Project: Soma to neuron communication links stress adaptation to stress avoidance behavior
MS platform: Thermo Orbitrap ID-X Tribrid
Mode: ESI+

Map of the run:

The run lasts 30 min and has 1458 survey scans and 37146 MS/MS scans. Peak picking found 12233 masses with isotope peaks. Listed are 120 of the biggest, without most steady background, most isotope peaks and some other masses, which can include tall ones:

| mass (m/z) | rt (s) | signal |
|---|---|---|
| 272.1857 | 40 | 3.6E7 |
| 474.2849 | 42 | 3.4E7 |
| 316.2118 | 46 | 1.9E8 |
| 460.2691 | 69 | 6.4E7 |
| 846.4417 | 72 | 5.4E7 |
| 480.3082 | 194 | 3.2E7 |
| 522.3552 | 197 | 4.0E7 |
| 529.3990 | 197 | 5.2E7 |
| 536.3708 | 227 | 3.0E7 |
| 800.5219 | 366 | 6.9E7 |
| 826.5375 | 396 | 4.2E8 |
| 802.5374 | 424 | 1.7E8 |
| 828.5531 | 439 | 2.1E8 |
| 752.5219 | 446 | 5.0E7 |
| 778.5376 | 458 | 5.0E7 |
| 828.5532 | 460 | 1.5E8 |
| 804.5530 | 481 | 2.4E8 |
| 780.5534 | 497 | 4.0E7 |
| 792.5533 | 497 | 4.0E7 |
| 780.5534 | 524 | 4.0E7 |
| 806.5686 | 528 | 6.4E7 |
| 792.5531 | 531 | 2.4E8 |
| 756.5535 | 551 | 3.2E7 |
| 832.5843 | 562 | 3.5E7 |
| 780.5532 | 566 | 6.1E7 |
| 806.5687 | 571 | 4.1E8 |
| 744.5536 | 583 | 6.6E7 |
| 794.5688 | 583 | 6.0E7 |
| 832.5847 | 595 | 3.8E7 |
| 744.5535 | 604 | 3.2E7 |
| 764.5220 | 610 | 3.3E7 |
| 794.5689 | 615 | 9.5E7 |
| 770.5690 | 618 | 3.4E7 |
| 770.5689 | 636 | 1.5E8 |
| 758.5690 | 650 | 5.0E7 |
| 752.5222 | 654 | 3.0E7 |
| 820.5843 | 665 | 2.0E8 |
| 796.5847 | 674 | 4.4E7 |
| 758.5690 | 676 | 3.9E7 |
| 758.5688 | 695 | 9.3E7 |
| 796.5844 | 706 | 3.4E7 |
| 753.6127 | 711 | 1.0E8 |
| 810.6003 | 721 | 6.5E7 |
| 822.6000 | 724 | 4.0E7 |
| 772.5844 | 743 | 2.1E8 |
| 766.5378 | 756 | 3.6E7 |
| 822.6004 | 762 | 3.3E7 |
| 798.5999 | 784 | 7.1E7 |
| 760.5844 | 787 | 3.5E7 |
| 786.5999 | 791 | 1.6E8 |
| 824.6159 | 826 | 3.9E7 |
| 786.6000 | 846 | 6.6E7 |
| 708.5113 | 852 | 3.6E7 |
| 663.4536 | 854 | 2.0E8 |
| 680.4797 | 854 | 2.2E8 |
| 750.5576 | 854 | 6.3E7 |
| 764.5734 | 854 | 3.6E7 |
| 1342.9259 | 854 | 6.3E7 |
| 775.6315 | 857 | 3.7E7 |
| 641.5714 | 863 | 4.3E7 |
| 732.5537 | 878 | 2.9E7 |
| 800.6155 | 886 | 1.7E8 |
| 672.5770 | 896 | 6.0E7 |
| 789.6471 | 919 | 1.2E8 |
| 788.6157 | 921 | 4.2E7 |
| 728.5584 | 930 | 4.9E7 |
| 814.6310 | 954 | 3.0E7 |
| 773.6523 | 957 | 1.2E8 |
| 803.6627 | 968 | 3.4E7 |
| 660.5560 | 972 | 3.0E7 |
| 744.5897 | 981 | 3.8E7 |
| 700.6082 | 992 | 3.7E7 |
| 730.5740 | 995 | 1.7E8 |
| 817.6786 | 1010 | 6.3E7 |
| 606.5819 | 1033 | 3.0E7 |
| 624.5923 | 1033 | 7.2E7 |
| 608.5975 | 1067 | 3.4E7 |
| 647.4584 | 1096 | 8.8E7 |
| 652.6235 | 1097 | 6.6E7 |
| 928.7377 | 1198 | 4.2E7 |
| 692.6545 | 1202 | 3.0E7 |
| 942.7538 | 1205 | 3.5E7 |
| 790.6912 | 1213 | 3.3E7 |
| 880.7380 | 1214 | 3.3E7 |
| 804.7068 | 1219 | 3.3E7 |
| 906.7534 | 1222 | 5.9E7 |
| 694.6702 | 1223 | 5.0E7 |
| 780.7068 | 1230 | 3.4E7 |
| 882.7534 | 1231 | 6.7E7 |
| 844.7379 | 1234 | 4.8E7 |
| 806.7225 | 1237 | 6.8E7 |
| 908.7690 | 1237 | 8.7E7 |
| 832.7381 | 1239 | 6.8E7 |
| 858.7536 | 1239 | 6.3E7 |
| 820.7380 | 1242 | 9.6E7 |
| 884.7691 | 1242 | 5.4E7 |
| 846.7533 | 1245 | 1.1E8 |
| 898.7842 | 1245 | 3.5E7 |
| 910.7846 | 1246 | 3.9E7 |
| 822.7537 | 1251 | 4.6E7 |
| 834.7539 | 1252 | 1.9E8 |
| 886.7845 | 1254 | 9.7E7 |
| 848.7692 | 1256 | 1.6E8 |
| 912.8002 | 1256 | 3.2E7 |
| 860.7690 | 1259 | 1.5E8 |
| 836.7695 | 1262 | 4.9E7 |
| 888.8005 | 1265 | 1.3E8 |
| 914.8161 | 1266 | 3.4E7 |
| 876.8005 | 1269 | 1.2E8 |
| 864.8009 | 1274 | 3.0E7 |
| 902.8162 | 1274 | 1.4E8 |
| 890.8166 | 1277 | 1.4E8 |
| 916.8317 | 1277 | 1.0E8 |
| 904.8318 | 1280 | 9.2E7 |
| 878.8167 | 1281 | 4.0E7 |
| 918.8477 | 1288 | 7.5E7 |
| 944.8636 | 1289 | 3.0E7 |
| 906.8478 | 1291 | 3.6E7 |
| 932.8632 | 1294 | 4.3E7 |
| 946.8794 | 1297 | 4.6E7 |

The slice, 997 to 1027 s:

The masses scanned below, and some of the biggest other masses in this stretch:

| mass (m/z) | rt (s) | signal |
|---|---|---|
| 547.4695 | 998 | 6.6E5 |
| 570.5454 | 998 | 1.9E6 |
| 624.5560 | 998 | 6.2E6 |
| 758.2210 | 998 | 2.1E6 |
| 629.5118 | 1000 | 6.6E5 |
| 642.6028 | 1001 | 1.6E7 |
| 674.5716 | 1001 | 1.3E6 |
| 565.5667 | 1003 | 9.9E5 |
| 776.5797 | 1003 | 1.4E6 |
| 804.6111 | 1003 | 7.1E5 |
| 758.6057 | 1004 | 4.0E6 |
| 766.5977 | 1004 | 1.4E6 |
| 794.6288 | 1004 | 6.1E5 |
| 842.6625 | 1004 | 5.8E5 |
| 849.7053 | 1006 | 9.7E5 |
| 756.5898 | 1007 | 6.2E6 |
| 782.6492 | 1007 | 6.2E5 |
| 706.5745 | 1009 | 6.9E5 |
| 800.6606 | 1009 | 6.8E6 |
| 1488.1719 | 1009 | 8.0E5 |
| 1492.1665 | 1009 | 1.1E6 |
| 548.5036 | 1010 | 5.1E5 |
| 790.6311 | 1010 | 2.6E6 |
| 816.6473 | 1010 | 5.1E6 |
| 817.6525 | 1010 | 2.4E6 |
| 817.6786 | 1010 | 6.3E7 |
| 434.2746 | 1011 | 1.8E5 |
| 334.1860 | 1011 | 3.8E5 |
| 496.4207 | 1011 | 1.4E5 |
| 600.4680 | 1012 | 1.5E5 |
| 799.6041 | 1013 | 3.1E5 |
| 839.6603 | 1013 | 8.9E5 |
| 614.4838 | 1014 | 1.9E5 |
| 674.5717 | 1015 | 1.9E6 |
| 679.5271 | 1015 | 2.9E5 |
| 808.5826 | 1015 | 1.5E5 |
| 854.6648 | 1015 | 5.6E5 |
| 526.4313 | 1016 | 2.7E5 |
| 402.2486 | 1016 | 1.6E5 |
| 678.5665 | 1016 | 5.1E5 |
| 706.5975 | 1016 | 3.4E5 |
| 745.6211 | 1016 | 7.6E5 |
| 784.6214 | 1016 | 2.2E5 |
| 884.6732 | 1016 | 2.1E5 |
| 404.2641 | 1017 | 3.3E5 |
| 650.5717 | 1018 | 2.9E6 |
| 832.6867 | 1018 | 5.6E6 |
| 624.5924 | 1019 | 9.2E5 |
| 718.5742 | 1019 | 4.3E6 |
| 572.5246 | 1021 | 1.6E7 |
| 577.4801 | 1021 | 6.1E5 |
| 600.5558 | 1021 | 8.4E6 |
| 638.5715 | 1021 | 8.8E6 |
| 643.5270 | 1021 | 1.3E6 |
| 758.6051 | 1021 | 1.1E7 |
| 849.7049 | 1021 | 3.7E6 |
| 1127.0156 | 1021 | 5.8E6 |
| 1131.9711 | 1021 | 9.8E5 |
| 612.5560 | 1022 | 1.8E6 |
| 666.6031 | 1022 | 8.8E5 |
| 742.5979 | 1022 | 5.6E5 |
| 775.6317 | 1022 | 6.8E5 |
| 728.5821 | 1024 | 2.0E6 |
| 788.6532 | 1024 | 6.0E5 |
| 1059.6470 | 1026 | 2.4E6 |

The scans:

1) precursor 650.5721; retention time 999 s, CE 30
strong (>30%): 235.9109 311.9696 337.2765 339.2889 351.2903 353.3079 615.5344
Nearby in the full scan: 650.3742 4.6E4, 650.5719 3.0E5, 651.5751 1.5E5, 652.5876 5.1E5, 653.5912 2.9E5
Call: Composition C40H76NO5+; not identified further. Class: Glycerolipids.
Annotated peaks: m/z 615.5344 C40H71O4+; m/z 353.3079 C25H39N+•; m/z 339.2889 C21H39O3+; m/z 337.2765 C24H35N+•

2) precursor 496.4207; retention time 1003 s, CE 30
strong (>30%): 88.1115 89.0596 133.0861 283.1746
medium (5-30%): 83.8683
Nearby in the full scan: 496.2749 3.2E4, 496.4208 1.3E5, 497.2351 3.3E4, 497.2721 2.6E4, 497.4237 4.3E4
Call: Tentative composition C26H58NO7+.
Annotated peaks: m/z 283.1746 C12H27O7+

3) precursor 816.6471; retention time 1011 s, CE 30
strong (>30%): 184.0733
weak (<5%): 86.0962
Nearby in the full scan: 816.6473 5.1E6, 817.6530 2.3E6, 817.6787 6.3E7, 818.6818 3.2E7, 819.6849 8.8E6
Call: C46H91NO8P+; most likely C46H90NO8P as [M+H]+. No structure assigned.
Annotated peaks: m/z 184.0733 C5H15NO4P+

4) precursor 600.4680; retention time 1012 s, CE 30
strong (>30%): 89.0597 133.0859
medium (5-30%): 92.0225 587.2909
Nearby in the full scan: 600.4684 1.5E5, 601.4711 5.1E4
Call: [M+NH4]+ of C30H62O10; probably Polidocanol, CCCCCCCCCCCCOCCOCCOCCOCCOCCOCCOCCOCCOCCO or a near isomer.
Structure candidates for C30H62O10 [M+NH4]+, most likely first: Polidocanol, CCCCCCCCCCCCOCCOCCOCCOCCOCCOCCOCCOCCOCCO (0.32); CCCCCCOCCOCCOCCOCCOCCOCCOCCOCCOCCOCCCCCC (0.06); CCCCCCCOCCOCCOCCOCCOCCOCCOCCOCCOCCOCCCCC (0.05); something else (0.57)
Annotated peaks: m/z 133.0859 C6H13O3+; m/z 89.0597 C4H9O2+

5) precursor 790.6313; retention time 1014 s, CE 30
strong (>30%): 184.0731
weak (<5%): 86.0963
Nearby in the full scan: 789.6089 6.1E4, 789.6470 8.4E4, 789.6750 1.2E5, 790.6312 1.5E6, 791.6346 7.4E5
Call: Composition C44H89NO8P+; not identified further.
Annotated peaks: m/z 184.0731 C5H15NO4P+

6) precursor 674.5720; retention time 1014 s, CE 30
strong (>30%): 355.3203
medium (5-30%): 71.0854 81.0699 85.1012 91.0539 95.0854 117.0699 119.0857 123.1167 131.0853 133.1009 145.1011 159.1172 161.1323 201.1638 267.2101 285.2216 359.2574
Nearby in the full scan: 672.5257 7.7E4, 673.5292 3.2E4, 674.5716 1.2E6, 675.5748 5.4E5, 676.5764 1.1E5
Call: Lipid: DG 19:0_20:5 (C42H72O5, [M+NH4]+).
Annotated peaks: m/z 359.2574 C23H35O3+; m/z 355.3203 C22H43O3+; m/z 285.2216 C20H29O+; m/z 267.2101 C20H27+; m/z 201.1638 C15H21+; m/z 161.1323 C12H17+; m/z 159.1172 C12H15+; m/z 145.1011 C11H13+; m/z 133.1009 C10H13+; m/z 131.0853 C10H11+; m/z 123.1167 C9H15+; m/z 119.0857 C9H11+; m/z 117.0699 C9H9+; m/z 95.0854 C7H11+; m/z 91.0539 C7H7+; m/z 85.1012 C6H13+; m/z 81.0699 C6H9+; m/z 71.0854 C5H11+

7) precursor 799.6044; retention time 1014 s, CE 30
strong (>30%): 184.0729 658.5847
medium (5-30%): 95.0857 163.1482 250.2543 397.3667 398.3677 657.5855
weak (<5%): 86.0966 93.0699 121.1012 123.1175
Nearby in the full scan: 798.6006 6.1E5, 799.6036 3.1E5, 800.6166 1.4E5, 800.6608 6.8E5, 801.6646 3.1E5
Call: Composition C45H85NO8P+; not identified further. The selected precursor is its M+1 isotope peak.

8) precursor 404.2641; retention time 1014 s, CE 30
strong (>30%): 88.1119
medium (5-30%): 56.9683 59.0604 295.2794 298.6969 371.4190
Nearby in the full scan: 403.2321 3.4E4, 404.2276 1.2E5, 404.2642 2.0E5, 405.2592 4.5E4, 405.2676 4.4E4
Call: Tentative composition C20H38NO7+. This scan alone may not settle the call. Some main peaks are unassigned, so the spectrum may be mixed. The spectrum may be mixed.

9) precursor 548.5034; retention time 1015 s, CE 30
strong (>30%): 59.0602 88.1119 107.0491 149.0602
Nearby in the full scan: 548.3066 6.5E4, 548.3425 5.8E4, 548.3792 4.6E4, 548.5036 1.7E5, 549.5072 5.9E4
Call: Composition C35H66NO3+; not identified further. This scan alone may not settle the call. The spectrum may be mixed.
Annotated peaks: m/z 149.0602 C9H9O2+; m/z 107.0491 C7H7O+

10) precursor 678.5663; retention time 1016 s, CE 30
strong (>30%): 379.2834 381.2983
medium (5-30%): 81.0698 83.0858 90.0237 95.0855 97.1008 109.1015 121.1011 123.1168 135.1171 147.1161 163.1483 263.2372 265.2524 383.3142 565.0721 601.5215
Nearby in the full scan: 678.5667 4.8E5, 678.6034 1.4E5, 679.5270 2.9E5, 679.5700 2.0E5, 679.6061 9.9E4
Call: C41H76NO6+; most likely C41H72O6 as [M+NH4]+. No structure assigned.
Annotated peaks: m/z 383.3142 C23H43O4+; m/z 381.2983 C23H41O4+; m/z 379.2834 C23H39O4+; m/z 265.2524 C18H33O+; m/z 263.2372 C18H31O+; m/z 163.1483 C12H19+; m/z 147.1161 C11H15+; m/z 135.1171 C10H15+; m/z 123.1168 C9H15+; m/z 121.1011 C9H13+; m/z 109.1015 C8H13+; m/z 97.1008 C7H13+; m/z 95.0855 C7H11+; m/z 83.0858 C6H11+; m/z 81.0698 C6H9+

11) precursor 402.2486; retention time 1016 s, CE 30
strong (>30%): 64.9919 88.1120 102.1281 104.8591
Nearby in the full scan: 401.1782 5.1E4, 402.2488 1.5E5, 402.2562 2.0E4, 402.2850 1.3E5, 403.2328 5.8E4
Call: Tentative composition C20H36NO7+. This ion alone may not settle the call. The spectrum may be mixed.
Annotated peaks: m/z 102.1281 C6H16N+; m/z 88.1120 C5H14N+

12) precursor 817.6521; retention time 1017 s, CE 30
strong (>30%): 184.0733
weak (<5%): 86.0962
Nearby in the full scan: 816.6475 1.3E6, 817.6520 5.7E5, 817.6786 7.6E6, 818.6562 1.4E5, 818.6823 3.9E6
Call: [M+H]+ of PC 38:1, C46H90NO8P. The selected precursor is its M+1 isotope peak. The spectrum may be mixed.

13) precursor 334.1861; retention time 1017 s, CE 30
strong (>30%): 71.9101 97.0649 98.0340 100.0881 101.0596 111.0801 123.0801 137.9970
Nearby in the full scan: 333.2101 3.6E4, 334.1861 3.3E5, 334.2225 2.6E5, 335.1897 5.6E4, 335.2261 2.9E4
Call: Composition C15H28NO7+; not identified further. This scan alone may not settle the call.
Annotated peaks: m/z 123.0801 C8H11O+; m/z 111.0801 C7H11O+; m/z 101.0596 C5H9O2+; m/z 97.0649 C6H9O+

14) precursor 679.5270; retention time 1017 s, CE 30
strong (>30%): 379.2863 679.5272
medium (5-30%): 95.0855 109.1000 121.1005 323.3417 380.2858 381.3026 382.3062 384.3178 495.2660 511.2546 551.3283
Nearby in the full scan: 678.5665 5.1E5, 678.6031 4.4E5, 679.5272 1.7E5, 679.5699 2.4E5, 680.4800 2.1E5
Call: Elutes with scan 6, and together they fit one molecule, C42H72O5, as [M+NH4]+ there and [M+Na]+ here. That would make the ion C42H72NaO5+.

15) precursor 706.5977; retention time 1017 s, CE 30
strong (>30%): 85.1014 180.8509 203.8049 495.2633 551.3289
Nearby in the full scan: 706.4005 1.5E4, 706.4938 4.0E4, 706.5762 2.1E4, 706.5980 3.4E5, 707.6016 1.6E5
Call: Tentative composition C43H80NO6+. The call may need more than this one scan. Some main peaks are unassigned, so the spectrum may be mixed.

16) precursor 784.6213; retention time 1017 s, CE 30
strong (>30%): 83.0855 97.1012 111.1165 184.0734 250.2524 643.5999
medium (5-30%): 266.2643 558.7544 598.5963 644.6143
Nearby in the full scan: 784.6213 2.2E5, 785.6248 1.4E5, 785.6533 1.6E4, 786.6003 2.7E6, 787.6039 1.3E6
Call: Composition C45H87NO7P+; not identified further. Class: Glycerophospholipids.
Annotated peaks: m/z 643.5999 C43H79O3+; m/z 250.2524 C17H32N+; m/z 184.0734 C5H15NO4P+; m/z 111.1165 C8H15+; m/z 97.1012 C7H13+; m/z 83.0855 C6H11+

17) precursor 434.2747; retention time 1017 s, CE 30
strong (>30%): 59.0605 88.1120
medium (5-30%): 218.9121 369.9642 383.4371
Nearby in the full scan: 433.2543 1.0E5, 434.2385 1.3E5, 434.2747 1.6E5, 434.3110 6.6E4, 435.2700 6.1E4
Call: By mass alone: 88.1120 C5H14N+, 59.0605 C2H7N2+. Formula: undetermined. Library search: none. The spectrum may be mixed.

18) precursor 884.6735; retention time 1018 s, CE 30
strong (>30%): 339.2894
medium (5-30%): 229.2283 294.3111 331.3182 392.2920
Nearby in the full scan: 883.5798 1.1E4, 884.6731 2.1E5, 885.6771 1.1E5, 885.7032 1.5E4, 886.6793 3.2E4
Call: A weak lead: PS O-44:3, C50H94NO9P, [M+H]+. This scan alone may not settle the call.
Annotated peaks: m/z 392.2920 C20H43NO4P+; m/z 339.2894 C21H39O3+

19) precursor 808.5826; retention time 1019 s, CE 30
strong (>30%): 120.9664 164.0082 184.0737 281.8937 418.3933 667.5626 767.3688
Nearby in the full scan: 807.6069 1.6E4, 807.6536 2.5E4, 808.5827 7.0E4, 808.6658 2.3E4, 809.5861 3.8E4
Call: Tentative composition C44H84NNaO8P+. This scan alone may not settle the call.
Annotated peaks: m/z 164.0082 C2H8NNaO4P+

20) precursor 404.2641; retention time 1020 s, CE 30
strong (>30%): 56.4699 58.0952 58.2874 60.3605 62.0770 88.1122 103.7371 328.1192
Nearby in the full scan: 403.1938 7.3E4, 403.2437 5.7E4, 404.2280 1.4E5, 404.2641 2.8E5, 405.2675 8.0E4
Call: Tentative composition C20H38NO7+. This scan alone may not settle the call. Some main peaks are unassigned, so the spectrum may be mixed.

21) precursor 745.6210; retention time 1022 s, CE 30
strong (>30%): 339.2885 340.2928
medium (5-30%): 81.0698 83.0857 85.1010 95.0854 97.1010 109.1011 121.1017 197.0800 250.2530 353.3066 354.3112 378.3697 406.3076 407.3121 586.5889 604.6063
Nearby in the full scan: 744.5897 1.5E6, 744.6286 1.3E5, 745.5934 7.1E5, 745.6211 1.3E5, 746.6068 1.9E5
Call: Composition C42H86N2O6P+; not identified further.
Annotated peaks: m/z 406.3076 C21H45NO4P+; m/z 339.2885 C21H39O3+; m/z 250.2530 C17H32N+; m/z 121.1017 C9H13+; m/z 109.1011 C8H13+; m/z 97.1010 C7H13+; m/z 95.0854 C7H11+; m/z 85.1010 C6H13+; m/z 83.0857 C6H11+; m/z 81.0698 C6H9+

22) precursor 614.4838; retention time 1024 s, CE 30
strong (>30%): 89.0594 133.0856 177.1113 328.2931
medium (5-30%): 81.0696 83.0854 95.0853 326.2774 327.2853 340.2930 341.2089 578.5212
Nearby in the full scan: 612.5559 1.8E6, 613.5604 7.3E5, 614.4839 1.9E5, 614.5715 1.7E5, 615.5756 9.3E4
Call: C31H68NO10+; most likely C31H64O10 as [M+NH4]+. No structure assigned.
Structure candidates for C31H64O10 [M+NH4]+, most likely first: CCCCCCCCCCCCCOCCOCCOCCOCCOCCOCCOCCOCCOCCO (0.46); something else (0.54)
Annotated peaks: m/z 177.1113 C8H17O4+; m/z 133.0856 C6H13O3+; m/z 95.0853 C7H11+; m/z 89.0594 C4H9O2+; m/z 83.0854 C6H11+; m/z 81.0696 C6H9+

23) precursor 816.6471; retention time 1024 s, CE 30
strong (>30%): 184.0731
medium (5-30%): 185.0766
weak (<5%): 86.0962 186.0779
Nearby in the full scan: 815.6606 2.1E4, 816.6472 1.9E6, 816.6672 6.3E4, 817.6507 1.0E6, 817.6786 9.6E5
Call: phosphatidylcholine; PC 38:1; C46H90NO8P; [M+H]+.
Annotated peaks: m/z 184.0731 C5H15NO4P+

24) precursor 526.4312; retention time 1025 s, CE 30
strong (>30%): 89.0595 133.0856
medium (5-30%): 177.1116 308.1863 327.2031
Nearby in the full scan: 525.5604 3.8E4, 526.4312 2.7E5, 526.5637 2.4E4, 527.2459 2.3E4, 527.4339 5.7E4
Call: C27H60NO8+; most likely C27H56O8 as [M+NH4]+. No structure assigned.
Structure candidates for C27H56O8 [M+NH4]+, most likely first: CCCCCCCCCCCCCOCCOCCOCCOCCOCCOCCOCCO (0.19); CCCCCCCCCCCC(C)OCCOCCOCCOCCOCCOCCOCCO (in silico) (0.10); something else (0.71)

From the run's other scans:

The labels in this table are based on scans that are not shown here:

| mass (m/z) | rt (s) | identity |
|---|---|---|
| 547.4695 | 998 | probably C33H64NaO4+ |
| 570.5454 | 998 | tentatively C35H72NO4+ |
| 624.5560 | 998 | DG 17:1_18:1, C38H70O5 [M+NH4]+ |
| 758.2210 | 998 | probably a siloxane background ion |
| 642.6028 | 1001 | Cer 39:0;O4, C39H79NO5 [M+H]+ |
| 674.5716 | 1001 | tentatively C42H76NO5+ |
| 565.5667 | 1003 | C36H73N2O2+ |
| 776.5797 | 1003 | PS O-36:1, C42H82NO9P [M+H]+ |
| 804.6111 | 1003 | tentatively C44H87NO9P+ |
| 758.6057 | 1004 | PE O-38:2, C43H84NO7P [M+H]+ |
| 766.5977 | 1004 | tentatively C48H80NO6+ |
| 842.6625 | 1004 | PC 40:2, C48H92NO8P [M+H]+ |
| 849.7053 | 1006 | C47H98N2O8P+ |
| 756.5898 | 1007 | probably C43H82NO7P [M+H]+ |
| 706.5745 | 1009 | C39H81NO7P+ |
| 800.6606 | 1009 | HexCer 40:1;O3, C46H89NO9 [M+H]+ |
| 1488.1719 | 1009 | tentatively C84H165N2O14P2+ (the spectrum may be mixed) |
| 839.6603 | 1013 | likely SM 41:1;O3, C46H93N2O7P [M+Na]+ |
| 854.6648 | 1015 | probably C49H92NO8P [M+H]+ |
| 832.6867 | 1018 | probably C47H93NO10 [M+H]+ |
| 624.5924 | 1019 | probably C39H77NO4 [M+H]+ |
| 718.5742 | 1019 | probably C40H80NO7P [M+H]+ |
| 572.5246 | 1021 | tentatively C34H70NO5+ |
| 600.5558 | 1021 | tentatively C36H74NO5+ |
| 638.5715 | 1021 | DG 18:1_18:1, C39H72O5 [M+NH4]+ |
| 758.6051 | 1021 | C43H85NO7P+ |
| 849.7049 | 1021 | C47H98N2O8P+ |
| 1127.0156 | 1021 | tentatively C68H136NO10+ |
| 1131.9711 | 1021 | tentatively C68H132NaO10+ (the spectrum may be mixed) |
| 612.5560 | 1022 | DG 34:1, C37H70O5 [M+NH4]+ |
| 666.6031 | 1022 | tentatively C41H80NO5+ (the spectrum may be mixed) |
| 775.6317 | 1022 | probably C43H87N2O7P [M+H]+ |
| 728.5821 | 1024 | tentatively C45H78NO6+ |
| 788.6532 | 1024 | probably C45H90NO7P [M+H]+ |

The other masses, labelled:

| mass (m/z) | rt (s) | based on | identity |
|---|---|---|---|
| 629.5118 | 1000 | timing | probably [M+Na]+ of the molecule that gives 624.5560 (DG 17:1_18:1) |
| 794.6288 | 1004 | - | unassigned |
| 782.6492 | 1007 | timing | probably [M+H-H2O]+ of the molecule that gives 800.6606 (HexCer 40:1;O3) |
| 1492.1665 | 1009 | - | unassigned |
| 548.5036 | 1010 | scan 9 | probably C35H66NO3+ (the spectrum may be mixed) |
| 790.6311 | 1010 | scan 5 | C44H89NO8P+ |
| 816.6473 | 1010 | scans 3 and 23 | PC 38:1, C46H90NO8P [M+H]+ |
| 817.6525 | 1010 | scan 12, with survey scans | probably an isotope peak of 816.6473 |
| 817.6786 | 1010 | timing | probably [M+H]+ of the molecule that gives 839.6603 (likely SM 41:1;O3) |
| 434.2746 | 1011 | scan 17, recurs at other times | unassigned (perhaps background, or a peak's tail) |
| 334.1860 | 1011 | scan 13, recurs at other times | probably C15H28NO7+ (perhaps background, or a peak's tail) |
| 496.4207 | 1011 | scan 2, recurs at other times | tentatively C26H58NO7+ (perhaps background, or a peak's tail) |
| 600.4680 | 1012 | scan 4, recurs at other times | likely Polidocanol or an isomer, C30H62O10 [M+NH4]+, usually a lab contaminant (perhaps background, or a peak's tail) |
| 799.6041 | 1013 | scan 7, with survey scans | probably an isotope peak of 798.6006 |
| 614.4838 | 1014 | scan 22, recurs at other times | probably C31H64O10 [M+NH4]+ (perhaps background, or a peak's tail) |
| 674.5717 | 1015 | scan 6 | DG 19:0_20:5, C42H72O5 [M+NH4]+ |
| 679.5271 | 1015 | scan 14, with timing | probably [M+Na]+ of the molecule that gives 674.5717 (DG 19:0_20:5) |
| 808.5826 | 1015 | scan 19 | tentatively C44H84NNaO8P+ |
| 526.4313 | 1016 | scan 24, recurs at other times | probably C27H56O8 [M+NH4]+ (perhaps background, or a peak's tail) |
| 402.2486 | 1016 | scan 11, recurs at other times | tentatively C20H36NO7+ (the spectrum may be mixed) (perhaps background, or a peak's tail) |
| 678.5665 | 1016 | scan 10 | probably C41H72O6 [M+NH4]+ |
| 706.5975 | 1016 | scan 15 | tentatively C43H80NO6+ (the spectrum may be mixed) |
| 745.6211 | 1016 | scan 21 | C42H86N2O6P+ |
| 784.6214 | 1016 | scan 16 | C45H87NO7P+ |
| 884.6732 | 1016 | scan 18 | tentatively PS O-44:3, C50H94NO9P [M+H]+ |
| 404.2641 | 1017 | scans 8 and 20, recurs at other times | tentatively C20H38NO7+ (the spectrum may be mixed) (perhaps background, or a peak's tail) |
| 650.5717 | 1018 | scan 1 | C40H76NO5+ |
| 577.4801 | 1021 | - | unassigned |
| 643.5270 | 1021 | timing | probably [M+Na]+ of the molecule that gives 638.5715 (DG 18:1_18:1) |
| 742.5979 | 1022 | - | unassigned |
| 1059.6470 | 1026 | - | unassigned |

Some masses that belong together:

- At 998 s, 2 masses probably come from one molecule, DG 17:1_18:1 (C38H70O5): 624.5560 [M+NH4]+ and 629.5118 [M+Na]+.
- At 1009 s, 2 masses probably come from one molecule, HexCer 40:1;O3 (C46H89NO9): 800.6606 [M+H]+ and 782.6492 [M+H-H2O]+.
- At 1013 s, 2 masses probably come from one molecule, likely SM 41:1;O3 (C46H93N2O7P): 839.6603 [M+Na]+ and 817.6786 [M+H]+.
- At 1015 s, 2 masses probably come from one molecule, DG 19:0_20:5 (C42H72O5): 674.5717 [M+NH4]+ and 679.5271 [M+Na]+.
- At 1021 s, 2 masses probably come from one molecule, DG 18:1_18:1 (C39H72O5): 638.5715 [M+NH4]+ and 643.5270 [M+Na]+.